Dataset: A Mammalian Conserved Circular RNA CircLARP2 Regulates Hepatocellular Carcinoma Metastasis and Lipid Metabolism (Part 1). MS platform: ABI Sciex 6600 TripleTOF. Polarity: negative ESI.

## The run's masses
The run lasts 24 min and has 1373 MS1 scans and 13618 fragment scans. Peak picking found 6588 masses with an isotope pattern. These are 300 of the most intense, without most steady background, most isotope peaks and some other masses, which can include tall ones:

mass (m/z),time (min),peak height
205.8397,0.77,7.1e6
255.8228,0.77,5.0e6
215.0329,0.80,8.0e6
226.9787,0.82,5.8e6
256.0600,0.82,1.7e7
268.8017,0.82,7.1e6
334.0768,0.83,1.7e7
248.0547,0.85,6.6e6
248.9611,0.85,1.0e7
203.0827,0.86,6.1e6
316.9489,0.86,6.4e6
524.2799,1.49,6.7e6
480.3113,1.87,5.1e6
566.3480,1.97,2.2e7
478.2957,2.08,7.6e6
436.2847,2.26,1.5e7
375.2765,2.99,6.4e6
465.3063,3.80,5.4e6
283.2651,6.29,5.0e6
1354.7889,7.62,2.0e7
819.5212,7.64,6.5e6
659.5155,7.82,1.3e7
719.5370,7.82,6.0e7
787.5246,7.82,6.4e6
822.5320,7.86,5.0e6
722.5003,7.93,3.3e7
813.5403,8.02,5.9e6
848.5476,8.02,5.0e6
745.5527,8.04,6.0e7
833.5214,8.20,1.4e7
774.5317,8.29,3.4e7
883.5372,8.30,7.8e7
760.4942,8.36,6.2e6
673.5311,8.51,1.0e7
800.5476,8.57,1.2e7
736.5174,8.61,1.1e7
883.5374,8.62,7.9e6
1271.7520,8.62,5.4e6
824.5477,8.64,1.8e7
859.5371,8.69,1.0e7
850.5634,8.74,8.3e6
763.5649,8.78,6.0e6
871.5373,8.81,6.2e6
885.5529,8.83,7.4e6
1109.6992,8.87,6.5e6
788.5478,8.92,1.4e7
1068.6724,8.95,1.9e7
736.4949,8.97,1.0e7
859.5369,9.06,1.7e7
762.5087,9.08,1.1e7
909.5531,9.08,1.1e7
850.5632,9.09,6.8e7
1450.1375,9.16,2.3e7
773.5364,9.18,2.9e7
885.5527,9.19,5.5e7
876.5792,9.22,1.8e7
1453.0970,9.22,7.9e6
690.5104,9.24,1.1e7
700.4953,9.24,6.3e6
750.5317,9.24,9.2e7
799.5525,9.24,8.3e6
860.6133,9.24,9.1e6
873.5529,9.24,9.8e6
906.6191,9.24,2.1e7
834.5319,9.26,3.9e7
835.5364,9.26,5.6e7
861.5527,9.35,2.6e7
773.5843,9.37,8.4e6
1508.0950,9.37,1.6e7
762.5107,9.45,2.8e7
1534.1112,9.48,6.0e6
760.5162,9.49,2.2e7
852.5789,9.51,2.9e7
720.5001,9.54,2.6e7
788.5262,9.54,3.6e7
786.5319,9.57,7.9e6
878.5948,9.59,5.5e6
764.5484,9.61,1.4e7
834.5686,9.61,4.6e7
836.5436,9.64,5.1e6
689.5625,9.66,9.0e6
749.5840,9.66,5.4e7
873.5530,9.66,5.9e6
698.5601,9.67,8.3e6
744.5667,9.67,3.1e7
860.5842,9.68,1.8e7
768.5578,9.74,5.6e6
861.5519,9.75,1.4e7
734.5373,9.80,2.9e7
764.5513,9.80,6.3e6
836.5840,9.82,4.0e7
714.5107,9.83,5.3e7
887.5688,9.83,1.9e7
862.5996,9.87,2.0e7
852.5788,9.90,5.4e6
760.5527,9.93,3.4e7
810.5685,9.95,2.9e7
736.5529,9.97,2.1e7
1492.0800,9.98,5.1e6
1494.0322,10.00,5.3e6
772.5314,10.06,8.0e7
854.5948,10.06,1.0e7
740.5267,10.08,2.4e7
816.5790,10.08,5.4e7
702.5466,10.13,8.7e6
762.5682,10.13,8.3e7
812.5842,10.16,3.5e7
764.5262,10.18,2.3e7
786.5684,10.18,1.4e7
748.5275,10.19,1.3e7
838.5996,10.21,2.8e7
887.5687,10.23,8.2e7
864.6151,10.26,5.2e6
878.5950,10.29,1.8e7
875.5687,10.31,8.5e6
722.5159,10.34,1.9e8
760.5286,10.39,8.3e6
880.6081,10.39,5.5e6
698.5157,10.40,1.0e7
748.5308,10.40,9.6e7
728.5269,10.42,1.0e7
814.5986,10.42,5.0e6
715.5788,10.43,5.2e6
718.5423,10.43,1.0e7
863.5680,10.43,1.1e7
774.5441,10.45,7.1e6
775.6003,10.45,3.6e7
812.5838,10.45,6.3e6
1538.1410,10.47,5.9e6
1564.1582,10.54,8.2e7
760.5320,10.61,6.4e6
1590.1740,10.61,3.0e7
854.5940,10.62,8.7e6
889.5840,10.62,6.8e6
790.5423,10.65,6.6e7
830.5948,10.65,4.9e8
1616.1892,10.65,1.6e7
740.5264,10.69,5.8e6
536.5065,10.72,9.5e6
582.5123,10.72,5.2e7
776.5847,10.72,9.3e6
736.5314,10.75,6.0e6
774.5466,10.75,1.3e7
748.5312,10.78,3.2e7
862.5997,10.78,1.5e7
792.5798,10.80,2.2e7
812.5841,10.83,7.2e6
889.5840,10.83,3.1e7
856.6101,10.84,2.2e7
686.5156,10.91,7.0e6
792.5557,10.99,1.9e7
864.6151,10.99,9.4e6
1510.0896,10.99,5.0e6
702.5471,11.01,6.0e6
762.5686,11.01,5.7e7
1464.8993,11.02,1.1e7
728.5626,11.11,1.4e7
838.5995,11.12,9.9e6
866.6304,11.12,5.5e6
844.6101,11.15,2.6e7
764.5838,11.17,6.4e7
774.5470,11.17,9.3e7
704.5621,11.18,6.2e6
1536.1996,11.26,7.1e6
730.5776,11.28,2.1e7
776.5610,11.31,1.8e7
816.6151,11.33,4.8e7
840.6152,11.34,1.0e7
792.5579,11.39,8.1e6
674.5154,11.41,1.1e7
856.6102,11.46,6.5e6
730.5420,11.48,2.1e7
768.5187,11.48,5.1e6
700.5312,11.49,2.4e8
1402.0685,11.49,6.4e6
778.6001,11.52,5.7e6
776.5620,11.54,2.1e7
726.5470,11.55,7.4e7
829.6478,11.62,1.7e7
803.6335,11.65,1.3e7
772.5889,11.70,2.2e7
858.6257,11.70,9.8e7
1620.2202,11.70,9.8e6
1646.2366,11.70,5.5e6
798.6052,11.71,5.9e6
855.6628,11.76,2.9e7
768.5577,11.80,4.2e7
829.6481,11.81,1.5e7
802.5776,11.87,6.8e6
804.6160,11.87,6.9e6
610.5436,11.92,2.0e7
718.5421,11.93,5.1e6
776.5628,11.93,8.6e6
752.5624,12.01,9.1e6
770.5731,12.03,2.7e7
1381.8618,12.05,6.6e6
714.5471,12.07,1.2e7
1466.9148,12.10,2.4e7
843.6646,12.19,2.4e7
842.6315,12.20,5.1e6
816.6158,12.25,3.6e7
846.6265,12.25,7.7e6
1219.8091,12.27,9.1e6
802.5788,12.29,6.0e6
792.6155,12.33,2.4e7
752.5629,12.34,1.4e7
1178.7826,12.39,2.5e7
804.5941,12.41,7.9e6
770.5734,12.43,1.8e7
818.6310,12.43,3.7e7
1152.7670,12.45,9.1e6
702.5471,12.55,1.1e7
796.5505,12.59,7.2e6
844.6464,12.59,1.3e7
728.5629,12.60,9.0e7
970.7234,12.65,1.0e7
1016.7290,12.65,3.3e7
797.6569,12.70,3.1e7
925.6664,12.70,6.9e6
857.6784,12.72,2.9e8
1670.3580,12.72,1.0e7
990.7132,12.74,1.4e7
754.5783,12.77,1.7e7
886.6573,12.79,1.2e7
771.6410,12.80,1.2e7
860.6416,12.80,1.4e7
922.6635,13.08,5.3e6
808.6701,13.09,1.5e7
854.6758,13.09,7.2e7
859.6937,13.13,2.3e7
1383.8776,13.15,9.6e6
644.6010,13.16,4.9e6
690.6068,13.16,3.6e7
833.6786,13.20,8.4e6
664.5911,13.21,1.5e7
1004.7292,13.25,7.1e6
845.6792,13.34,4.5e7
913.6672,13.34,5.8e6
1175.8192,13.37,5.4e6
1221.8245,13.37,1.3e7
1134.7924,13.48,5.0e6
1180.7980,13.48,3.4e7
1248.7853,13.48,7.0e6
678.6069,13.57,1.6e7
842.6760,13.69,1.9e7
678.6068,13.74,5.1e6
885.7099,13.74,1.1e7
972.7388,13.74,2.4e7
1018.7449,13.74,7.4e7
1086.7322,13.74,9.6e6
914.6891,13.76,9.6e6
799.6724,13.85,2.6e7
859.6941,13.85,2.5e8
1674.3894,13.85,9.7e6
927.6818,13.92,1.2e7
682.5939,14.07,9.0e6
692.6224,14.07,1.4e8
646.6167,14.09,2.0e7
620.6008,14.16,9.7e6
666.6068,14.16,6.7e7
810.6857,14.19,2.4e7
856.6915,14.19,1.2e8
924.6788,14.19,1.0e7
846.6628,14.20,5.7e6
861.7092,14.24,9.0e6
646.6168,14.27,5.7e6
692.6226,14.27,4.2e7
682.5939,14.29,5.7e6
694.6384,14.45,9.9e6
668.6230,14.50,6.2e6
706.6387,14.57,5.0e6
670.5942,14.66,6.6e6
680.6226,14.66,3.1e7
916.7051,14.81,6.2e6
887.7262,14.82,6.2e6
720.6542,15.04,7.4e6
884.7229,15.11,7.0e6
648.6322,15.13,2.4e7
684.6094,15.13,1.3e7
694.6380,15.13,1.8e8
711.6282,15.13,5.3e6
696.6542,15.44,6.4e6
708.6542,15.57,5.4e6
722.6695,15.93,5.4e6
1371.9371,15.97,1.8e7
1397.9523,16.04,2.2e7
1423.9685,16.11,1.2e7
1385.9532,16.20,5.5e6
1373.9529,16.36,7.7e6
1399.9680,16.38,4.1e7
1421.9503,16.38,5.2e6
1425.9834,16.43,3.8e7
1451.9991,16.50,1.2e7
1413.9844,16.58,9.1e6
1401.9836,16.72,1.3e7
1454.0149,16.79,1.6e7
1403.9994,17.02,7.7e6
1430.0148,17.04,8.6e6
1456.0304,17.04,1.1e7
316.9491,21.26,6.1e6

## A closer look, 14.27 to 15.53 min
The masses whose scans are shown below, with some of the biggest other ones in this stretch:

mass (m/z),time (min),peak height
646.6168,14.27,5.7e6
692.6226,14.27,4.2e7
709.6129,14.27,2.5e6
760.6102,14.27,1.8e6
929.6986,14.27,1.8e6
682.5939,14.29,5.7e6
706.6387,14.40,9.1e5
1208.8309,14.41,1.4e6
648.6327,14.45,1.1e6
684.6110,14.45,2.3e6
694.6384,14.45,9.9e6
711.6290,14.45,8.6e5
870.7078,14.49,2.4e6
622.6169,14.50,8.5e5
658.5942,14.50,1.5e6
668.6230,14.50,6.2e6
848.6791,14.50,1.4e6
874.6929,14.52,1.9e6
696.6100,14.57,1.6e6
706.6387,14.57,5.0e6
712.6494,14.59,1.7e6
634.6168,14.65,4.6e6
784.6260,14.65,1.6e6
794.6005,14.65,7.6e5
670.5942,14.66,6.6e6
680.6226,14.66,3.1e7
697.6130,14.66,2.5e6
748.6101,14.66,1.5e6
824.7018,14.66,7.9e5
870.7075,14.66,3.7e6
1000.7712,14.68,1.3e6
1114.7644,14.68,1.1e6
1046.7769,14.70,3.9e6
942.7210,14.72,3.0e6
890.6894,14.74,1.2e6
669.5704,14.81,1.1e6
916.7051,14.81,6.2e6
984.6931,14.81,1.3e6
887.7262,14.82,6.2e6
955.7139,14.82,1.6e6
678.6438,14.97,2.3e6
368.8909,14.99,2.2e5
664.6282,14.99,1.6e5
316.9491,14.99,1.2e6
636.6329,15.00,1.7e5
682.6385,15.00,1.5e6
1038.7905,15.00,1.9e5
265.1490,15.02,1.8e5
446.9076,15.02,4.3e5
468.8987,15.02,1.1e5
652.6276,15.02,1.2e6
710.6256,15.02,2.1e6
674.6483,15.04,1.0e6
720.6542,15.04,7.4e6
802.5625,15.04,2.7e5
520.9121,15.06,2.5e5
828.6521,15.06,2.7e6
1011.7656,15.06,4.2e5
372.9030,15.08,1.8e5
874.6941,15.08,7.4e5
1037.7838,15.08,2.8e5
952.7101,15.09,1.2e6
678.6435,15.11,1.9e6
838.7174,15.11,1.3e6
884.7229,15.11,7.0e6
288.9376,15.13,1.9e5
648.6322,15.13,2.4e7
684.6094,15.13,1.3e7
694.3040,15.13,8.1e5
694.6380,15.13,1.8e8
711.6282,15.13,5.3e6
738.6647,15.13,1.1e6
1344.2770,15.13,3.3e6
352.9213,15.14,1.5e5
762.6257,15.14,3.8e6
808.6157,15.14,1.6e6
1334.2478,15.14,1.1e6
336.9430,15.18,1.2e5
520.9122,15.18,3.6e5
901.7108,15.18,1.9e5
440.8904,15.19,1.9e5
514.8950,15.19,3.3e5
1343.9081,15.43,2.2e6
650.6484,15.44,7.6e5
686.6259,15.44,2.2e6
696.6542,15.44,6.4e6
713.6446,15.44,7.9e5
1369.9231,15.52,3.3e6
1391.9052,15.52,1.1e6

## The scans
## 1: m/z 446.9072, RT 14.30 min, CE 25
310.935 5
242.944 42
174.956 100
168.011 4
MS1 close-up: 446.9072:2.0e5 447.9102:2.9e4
Reads as inorganic or metal-containing ion.

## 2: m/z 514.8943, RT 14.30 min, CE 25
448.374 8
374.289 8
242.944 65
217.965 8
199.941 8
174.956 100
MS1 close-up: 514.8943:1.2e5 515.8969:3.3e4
Reads as inorganic or metal-containing ion.

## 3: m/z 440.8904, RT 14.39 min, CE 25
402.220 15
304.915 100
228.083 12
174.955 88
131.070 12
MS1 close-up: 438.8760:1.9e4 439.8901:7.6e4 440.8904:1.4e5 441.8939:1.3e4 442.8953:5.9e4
Reads as inorganic or metal-containing ion.

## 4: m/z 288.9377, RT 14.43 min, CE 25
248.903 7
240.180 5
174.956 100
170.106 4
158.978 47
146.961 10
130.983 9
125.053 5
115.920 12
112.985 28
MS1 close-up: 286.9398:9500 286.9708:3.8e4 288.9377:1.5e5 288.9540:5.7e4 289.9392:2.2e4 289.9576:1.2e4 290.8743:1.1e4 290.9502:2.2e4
Reads as inorganic or metal-containing ion.

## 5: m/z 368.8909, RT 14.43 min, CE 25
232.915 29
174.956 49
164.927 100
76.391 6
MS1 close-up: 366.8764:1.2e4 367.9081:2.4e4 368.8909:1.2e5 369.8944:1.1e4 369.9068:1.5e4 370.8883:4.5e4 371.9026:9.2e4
Reads as inorganic or metal-containing ion.

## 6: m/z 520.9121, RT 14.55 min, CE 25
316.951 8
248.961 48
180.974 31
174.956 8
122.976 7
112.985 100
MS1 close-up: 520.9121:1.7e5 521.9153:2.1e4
Reads as inorganic or metal-containing ion.

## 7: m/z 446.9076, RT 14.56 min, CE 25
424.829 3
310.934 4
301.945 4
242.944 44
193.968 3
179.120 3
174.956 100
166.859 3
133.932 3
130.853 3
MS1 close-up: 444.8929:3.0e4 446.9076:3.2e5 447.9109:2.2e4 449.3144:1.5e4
Reads as inorganic or metal-containing ion.

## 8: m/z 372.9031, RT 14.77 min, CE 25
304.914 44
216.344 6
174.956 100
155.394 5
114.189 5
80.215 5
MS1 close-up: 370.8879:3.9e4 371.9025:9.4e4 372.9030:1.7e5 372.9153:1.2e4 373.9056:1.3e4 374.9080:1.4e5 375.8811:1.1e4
Reads as inorganic or metal-containing ion. This scan alone may not settle the call.

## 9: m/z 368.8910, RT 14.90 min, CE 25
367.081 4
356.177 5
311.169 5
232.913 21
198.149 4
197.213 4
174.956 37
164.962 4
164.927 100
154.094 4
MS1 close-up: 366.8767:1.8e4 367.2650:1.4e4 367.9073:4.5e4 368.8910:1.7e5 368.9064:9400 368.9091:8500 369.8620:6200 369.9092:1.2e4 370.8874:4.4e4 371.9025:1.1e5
Reads as inorganic or metal-containing ion.

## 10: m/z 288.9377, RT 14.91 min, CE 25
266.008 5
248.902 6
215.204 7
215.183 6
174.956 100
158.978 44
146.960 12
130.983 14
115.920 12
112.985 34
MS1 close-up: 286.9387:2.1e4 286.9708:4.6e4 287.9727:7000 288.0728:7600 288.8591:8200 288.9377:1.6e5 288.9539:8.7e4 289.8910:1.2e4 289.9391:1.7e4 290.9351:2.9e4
Reads as inorganic or metal-containing ion.

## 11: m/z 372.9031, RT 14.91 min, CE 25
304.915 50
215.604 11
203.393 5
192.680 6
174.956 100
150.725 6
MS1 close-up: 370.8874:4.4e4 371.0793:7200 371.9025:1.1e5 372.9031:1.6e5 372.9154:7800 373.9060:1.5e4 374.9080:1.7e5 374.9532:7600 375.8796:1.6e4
Reads as inorganic or metal-containing ion. This scan alone may not settle the call.

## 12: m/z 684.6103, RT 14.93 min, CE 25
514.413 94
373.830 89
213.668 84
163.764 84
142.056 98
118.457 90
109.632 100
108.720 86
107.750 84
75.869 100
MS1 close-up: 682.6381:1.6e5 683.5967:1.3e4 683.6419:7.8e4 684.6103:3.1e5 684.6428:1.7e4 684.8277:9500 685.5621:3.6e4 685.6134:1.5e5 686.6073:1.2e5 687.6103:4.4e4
Tentative composition C42H83ClNO3-. This ion alone may not settle the call. Much of the strong signal is not assigned to this ion.

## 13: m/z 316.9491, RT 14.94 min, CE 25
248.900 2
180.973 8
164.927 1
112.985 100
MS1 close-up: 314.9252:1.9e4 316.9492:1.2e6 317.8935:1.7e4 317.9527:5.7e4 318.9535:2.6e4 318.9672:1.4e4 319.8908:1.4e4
Reads as inorganic or metal-containing ion.

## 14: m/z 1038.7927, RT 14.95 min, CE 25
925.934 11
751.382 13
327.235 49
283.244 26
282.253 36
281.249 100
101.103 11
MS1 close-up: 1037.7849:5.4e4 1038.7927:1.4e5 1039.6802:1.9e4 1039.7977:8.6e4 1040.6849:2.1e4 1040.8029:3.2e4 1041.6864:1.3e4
Tentatively CCC=CCC=CCC=CCC=CCC=CCC=CCCC(=O)OC(COC=CCCCCCCCCC=CCCCCCCCC)COP(=O)(O)OCCNC(=O)CCCCCCCCCCCCCCC or a related isomer (C63H110NO8P, [M-H]-).
Assigned peaks:
  283.244 = C21H31-
  281.249 = C18H33O2-

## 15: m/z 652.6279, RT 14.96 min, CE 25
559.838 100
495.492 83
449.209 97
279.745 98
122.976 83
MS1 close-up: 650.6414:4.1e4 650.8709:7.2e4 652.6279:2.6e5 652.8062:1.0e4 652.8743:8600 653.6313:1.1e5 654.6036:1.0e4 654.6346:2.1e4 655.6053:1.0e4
Reads as inorganic or metal-containing ion.

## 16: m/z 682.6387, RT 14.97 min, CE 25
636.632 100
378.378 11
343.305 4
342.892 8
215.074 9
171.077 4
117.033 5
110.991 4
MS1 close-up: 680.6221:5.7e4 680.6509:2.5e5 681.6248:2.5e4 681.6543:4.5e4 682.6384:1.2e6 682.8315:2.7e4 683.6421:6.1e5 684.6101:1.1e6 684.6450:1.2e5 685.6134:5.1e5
Tentative composition C42H84NO5-. This scan alone may not settle the call.
Assigned peaks:
  636.632 = C41H82NO3- (loss of CH2O2)

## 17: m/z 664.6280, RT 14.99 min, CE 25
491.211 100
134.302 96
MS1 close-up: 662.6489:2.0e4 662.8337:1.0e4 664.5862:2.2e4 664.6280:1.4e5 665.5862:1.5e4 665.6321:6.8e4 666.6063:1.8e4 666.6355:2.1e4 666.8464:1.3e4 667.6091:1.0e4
Tentative composition C42H82NO4-. This ion alone may not settle the call. Much of the strong signal is not assigned to this ion.

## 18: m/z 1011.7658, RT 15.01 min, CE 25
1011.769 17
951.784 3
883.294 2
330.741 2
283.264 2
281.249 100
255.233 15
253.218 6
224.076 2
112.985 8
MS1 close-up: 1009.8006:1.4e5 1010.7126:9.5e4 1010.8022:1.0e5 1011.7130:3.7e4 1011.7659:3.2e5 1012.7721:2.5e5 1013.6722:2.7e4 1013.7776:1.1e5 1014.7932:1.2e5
C58H108O11P-; most likely C58H109O11P as [M-H]-. No structure assigned. Likely class: Glycerophospholipids.
Assigned peaks:
  1011.769 = C58H108O11P- (precursor)
  281.249 = C18H33O2-
  255.233 = C16H31O2-
  253.218 = C16H29O2-
Ranked candidates for C58H109O11P [M-H]-:
  14% CCCCCCCCC=CCCCCCCCC(=O)OCC(COP(=O)(O)OCC(CO)OC(=O)CCCCCCCCCCCCCCC)OC(=O)CCCCCCCC=CCCCCCCCC
  9% CCCCCCC=CCCCCCCCC(=O)OCC(COP(=O)(O)OCC(CO)OC(=O)CCCCCCCCCCCCCCCCC)OC(=O)CCCCCCCC=CCCCCCCCC
  6% CCCCCCCCC=CCCCCCCCC(=O)OCC(COP(=O)(O)OCC(O)COC(=O)CCCCCCCCCCCCCCC)OC(=O)CCCCCCCC=CCCCCCCCC
  71% other

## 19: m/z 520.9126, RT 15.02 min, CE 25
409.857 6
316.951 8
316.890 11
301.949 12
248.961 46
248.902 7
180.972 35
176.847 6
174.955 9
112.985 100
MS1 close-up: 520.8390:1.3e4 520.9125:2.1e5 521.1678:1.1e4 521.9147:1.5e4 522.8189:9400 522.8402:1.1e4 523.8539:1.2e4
Reads as inorganic or metal-containing ion.

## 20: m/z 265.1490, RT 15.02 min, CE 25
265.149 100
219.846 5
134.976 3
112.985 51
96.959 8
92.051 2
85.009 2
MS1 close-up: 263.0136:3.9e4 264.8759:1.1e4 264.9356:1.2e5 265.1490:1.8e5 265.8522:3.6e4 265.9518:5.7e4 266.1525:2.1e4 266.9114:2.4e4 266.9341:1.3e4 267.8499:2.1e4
Tentative composition C12H25O4S-.

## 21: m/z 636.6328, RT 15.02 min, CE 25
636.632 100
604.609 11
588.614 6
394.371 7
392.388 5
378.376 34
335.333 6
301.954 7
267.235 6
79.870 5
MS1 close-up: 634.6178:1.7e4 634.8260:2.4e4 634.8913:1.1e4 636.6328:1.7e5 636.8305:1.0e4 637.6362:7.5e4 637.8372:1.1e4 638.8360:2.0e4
Comes out with scan 16, which has this ion among its fragments, so it may be a piece broken off in the ion source. Going by this scan only: A weak lead: Cer 41:0;O2, C41H83NO3, [M-H]-.

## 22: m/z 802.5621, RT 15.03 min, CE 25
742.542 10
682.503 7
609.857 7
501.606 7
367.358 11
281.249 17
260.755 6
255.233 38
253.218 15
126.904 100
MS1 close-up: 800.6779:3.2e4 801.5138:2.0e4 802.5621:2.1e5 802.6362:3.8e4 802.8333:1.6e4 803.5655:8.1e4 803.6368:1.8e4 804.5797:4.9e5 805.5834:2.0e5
Tentative composition C43H81NO10P-. Much of the strong signal is not assigned to this ion.

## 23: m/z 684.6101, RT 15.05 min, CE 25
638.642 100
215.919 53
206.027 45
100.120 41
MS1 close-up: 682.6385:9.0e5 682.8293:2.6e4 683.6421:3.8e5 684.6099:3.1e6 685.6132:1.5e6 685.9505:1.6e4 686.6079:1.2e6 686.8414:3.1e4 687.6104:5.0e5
Composition C42H83ClNO3-; not identified further. This ion alone may not settle the call. Much of the strong signal is not assigned to this ion.

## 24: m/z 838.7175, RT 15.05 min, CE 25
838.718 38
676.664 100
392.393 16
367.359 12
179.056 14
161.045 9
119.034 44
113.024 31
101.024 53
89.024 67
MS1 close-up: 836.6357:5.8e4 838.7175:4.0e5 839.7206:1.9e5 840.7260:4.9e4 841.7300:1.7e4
C50H96NO8-; most likely C50H97NO8 as [M-H]-. No structure assigned.

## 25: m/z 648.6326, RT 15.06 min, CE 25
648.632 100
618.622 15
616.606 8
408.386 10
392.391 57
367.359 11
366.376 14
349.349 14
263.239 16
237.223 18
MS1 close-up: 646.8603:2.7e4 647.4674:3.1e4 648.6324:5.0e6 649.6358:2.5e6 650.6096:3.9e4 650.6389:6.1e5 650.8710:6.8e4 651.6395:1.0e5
Elutes with scan 12, and together they fit one molecule, C42H83NO3, as [M+Cl]- there and [M-H]- here. [M-H]- of Cer 42:1;O2, C42H83NO3; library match, given at the level the spectrum supports. Only the total of carbons and double bonds is known.
Assigned peaks:
  648.632 = C42H82NO3- (precursor)
  408.386 = C26H50NO2-
  392.391 = C26H50NO-
  367.359 = C24H47O2-
  366.376 = C24H48NO-
  349.349 = C24H45O-
  263.239 = C18H31O-
  237.223 = C16H29O-

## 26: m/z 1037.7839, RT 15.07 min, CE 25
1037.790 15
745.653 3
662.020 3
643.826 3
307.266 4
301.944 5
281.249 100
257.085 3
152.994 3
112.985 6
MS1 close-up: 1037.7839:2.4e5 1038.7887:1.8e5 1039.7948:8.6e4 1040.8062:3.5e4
Tentative composition C60H110O11P-. This scan alone may not settle the call.
Assigned peaks:
  1037.790 = C60H110O11P- (precursor)
  281.249 = C18H33O2-
Ranked candidates for C60H111O11P [M-H]-:
  29% CCCCCCCCC=CCCCCCCCC(=O)OCC(O)COP(=O)(O)OCC(COC(=O)CCCCCCCC=CCCCCCCCC)OC(=O)CCCCCCCC=CCCCCCCCC
  71% other

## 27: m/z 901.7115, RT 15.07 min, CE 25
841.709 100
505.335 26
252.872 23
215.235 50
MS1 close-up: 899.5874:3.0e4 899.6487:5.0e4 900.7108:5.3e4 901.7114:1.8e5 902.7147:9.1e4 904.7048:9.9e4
Probably PC O-42:2, C50H98NO7P, as [M+HCOO]-. What was isolated is the M+1 isotope of that ion.

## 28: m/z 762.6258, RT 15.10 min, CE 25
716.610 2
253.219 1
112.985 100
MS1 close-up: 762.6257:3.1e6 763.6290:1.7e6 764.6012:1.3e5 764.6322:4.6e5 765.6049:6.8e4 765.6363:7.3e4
Elutes with scan 25, and the two masses fit one molecule, C42H83NO3, as [M-H]- there and [M+CF3COO]- here. From this scan alone: Composition C44H85NNaO7-; not identified further. This ion alone may not settle the call.

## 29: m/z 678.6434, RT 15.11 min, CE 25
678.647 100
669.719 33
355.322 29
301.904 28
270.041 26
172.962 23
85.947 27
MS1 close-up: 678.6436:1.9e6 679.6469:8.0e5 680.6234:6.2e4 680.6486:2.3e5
Reads as inorganic or metal-containing ion.

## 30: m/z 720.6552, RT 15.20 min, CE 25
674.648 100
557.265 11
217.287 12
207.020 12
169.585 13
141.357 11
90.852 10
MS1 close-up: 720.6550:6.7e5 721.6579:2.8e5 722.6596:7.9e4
Tentative composition C45H86NO5-. This scan alone may not settle the call.
Assigned peaks:
  674.648 = C44H84NO3- (loss of CH2O2)

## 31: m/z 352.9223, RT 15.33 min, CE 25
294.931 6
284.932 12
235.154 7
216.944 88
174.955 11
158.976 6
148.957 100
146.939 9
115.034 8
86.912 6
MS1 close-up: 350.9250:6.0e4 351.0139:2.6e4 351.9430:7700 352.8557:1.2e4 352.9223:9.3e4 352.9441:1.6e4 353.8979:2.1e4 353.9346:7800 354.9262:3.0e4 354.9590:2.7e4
Reads as inorganic or metal-containing ion.

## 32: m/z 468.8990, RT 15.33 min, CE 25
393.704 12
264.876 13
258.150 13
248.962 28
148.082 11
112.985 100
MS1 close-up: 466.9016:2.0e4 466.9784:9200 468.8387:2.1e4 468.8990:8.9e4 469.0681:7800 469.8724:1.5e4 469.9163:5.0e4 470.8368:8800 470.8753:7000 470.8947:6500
Reads as salt cluster ion (C7H3O10F6Na3K-).

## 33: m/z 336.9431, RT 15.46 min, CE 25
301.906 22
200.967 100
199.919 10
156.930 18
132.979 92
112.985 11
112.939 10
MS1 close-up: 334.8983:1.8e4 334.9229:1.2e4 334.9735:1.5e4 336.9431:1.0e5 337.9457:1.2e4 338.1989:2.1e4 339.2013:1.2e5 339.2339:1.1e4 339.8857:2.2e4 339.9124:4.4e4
Reads as inorganic or metal-containing ion.

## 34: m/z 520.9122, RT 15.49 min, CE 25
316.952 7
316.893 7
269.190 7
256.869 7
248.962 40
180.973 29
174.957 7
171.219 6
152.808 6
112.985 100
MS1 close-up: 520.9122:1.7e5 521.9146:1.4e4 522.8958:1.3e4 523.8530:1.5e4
Reads as inorganic or metal-containing ion.

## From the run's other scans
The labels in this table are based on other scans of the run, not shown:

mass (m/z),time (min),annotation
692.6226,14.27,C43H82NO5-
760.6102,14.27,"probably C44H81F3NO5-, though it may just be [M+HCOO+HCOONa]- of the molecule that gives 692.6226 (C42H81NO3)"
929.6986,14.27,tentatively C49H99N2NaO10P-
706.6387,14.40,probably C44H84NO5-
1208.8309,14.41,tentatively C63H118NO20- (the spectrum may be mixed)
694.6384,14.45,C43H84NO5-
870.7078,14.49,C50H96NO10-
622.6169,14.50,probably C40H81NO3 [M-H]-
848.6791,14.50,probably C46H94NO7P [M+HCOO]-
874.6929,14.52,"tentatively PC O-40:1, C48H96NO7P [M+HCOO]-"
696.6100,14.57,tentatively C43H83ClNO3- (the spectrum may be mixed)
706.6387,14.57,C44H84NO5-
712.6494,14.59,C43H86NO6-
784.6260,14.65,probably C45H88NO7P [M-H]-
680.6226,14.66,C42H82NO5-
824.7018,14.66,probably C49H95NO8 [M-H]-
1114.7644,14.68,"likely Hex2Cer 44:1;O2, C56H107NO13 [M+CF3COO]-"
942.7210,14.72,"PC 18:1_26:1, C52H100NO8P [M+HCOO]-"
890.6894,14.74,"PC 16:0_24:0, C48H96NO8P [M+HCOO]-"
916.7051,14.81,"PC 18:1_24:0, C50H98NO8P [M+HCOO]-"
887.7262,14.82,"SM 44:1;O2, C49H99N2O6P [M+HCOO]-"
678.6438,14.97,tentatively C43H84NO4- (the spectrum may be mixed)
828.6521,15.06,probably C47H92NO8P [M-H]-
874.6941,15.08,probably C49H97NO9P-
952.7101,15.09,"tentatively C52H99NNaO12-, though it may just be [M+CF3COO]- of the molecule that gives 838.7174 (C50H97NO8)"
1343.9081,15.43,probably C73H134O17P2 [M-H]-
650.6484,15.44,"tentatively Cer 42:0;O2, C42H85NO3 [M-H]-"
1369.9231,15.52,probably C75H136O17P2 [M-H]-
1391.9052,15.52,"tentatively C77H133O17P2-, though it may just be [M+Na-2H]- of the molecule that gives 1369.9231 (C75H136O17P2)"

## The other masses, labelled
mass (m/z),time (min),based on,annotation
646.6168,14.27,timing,probably [M-H]- of the molecule that gives 692.6226 (C42H81NO3)
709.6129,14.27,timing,probably [M+NO3]- of the molecule that gives 692.6226 (C42H81NO3)
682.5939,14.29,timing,probably [M+Cl]- of the molecule that gives 692.6226 (C42H81NO3)
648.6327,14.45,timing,probably [M-H]- of the molecule that gives 694.6384 (C42H83NO3)
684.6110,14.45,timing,probably [M+Cl]- of the molecule that gives 694.6384 (C42H83NO3)
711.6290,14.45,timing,probably [M+NO3]- of the molecule that gives 694.6384 (C42H83NO3)
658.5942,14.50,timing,probably [M+Cl]- of the molecule that gives 622.6169 (C40H81NO3)
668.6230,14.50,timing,probably [M+HCOO]- of the molecule that gives 622.6169 (C40H81NO3)
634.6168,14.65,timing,probably [M-H]- of the molecule that gives 680.6226 (C41H81NO3)
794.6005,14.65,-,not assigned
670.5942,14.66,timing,probably [M+Cl]- of the molecule that gives 680.6226 (C41H81NO3)
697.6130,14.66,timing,probably [M+NO3]- of the molecule that gives 680.6226 (C41H81NO3)
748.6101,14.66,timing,probably [M+HCOO+HCOONa]- of the molecule that gives 680.6226 (C41H81NO3)
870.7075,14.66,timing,probably [M+HCOO]- of the molecule that gives 824.7018 (C49H95NO8)
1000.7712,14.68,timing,probably [M-H]- of the molecule that gives 1114.7644 (likely Hex2Cer 44:1;O2)
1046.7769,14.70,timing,probably [M+HCOO]- of the molecule that gives 1114.7644 (likely Hex2Cer 44:1;O2)
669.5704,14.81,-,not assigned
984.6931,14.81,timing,probably [M+HCOO+HCOONa]- of the molecule that gives 916.7051 (PC 18:1_24:0)
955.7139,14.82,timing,probably [M+HCOO+HCOONa]- of the molecule that gives 887.7262 (SM 44:1;O2)
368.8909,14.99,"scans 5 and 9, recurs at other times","probably an inorganic or metal-containing ion (perhaps background, or a peak's tail)"
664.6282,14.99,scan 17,tentatively C42H82NO4- (the spectrum may be mixed)
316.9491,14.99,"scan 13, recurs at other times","probably an inorganic or metal-containing ion (perhaps background, or a peak's tail)"
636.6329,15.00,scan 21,"tentatively Cer 41:0;O2, C41H83NO3 [M-H]-"
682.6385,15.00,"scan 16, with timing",probably [M+HCOO]- of the molecule that gives 636.6329 (tentatively Cer 41:0;O2)
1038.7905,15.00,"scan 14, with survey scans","probably an isotope peak of 1037.7838, and not the ion that its scan alone suggests"
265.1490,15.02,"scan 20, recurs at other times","tentatively C12H25O4S- (perhaps background, or a peak's tail)"
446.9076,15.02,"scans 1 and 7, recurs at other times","probably an inorganic or metal-containing ion (perhaps background, or a peak's tail)"
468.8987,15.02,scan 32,probably a salt cluster ion
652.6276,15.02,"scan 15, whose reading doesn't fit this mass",not assigned
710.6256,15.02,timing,probably [M+Cl]- of the molecule that gives 720.6542 (tentatively C44H85NO3)
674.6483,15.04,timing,probably [M-H]- of the molecule that gives 720.6542 (tentatively C44H85NO3)
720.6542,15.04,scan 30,"tentatively C45H86NO5-, which with 674.6483 and 710.6256 fits [M+HCOO]- of C44H85NO3"
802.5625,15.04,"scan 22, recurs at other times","tentatively C43H81NO10P- (the spectrum may be mixed) (perhaps background, or a peak's tail)"
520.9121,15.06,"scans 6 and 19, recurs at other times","probably an inorganic or metal-containing ion (perhaps background, or a peak's tail)"
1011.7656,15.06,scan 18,probably C58H109O11P [M-H]-
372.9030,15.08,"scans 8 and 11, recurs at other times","probably an inorganic or metal-containing ion (perhaps background, or a peak's tail)"
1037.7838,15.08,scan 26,tentatively C60H110O11P-
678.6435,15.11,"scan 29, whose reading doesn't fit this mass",not assigned
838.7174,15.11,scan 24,probably C50H97NO8 [M-H]-
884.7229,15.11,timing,probably [M+HCOO]- of the molecule that gives 838.7174 (C50H97NO8)
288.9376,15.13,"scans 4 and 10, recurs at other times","probably an inorganic or metal-containing ion (perhaps background, or a peak's tail)"
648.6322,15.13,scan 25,"putatively Cer 42:1;O2, C42H83NO3 [M-H]-"
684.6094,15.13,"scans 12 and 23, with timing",probably [M+Cl]- of the molecule that gives 648.6322 (putatively Cer 42:1;O2)
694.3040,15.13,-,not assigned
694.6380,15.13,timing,probably [M+HCOO]- of the molecule that gives 648.6322 (putatively Cer 42:1;O2)
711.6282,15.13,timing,probably [M+NO3]- of the molecule that gives 648.6322 (putatively Cer 42:1;O2)
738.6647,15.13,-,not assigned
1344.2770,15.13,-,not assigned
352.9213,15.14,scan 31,probably an inorganic or metal-containing ion
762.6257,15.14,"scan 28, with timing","probably C44H85NNaO7-, though it may just be [M+CF3COO]- of the molecule that gives 648.6322 (putatively Cer 42:1;O2)"
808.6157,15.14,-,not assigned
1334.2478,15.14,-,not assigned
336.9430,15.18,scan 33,probably an inorganic or metal-containing ion
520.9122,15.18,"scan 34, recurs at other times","probably an inorganic or metal-containing ion (perhaps background, or a peak's tail)"
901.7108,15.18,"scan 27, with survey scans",probably an isotope peak of 900.7104
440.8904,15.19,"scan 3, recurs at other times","probably an inorganic or metal-containing ion (perhaps background, or a peak's tail)"
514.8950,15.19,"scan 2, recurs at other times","probably an inorganic or metal-containing ion (perhaps background, or a peak's tail)"
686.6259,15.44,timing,probably [M+Cl]- of the molecule that gives 650.6484 (tentatively Cer 42:0;O2)
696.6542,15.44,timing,probably [M+HCOO]- of the molecule that gives 650.6484 (tentatively Cer 42:0;O2)
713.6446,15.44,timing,probably [M+NO3]- of the molecule that gives 650.6484 (tentatively Cer 42:0;O2)

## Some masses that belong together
- At 14.27 min, 4 masses probably come from one molecule, C42H81NO3: 692.6226 [M+HCOO]-, 646.6168 [M-H]-, 682.5939 [M+Cl]- and 709.6129 [M+NO3]-.
- At 14.45 min, 4 masses probably come from one molecule, C42H83NO3: 694.6384 [M+HCOO]-, 648.6327 [M-H]-, 684.6110 [M+Cl]- and 711.6290 [M+NO3]-.
- At 14.50 min, 3 masses probably come from one molecule, C40H81NO3: 622.6169 [M-H]-, 668.6230 [M+HCOO]- and 658.5942 [M+Cl]-.
- At 14.66 min, 2 masses probably come from one molecule, C49H95NO8: 824.7018 [M-H]- and 870.7075 [M+HCOO]-.
- At 14.66 min, 5 masses probably come from one molecule, C41H81NO3: 680.6226 [M+HCOO]-, 634.6168 [M-H]-, 670.5942 [M+Cl]-, 697.6130 [M+NO3]- and 748.6101 [M+HCOO+HCOONa]-.
- At 14.68 min, 3 masses probably come from one molecule, likely Hex2Cer 44:1;O2 (C56H107NO13): 1114.7644 [M+CF3COO]-, 1000.7712 [M-H]- and 1046.7769 [M+HCOO]-.
- At 14.81 min, 2 masses probably come from one molecule, PC 18:1_24:0 (C50H98NO8P): 916.7051 [M+HCOO]- and 984.6931 [M+HCOO+HCOONa]-.
- At 14.82 min, 2 masses probably come from one molecule, SM 44:1;O2 (C49H99N2O6P): 887.7262 [M+HCOO]- and 955.7139 [M+HCOO+HCOONa]-.
- At 15.00 min, 2 masses probably come from one molecule, tentatively Cer 41:0;O2 (C41H83NO3): 636.6329 [M-H]- and 682.6385 [M+HCOO]-.
- At 15.04 min, 3 masses probably come from one molecule, C44H85NO3: 720.6542 [M+HCOO]-, 674.6483 [M-H]- and 710.6256 [M+Cl]-.
- At 15.11 min, 2 masses probably come from one molecule, C50H97NO8: 838.7174 [M-H]- and 884.7229 [M+HCOO]-.
- At 15.13 min, 4 masses probably come from one molecule, putatively Cer 42:1;O2 (C42H83NO3): 648.6322 [M-H]-, 694.6380 [M+HCOO]-, 684.6094 [M+Cl]- and 711.6282 [M+NO3]-.
- At 15.44 min, 4 masses probably come from one molecule, tentatively Cer 42:0;O2 (C42H85NO3): 650.6484 [M-H]-, 696.6542 [M+HCOO]-, 686.6259 [M+Cl]- and 713.6446 [M+NO3]-.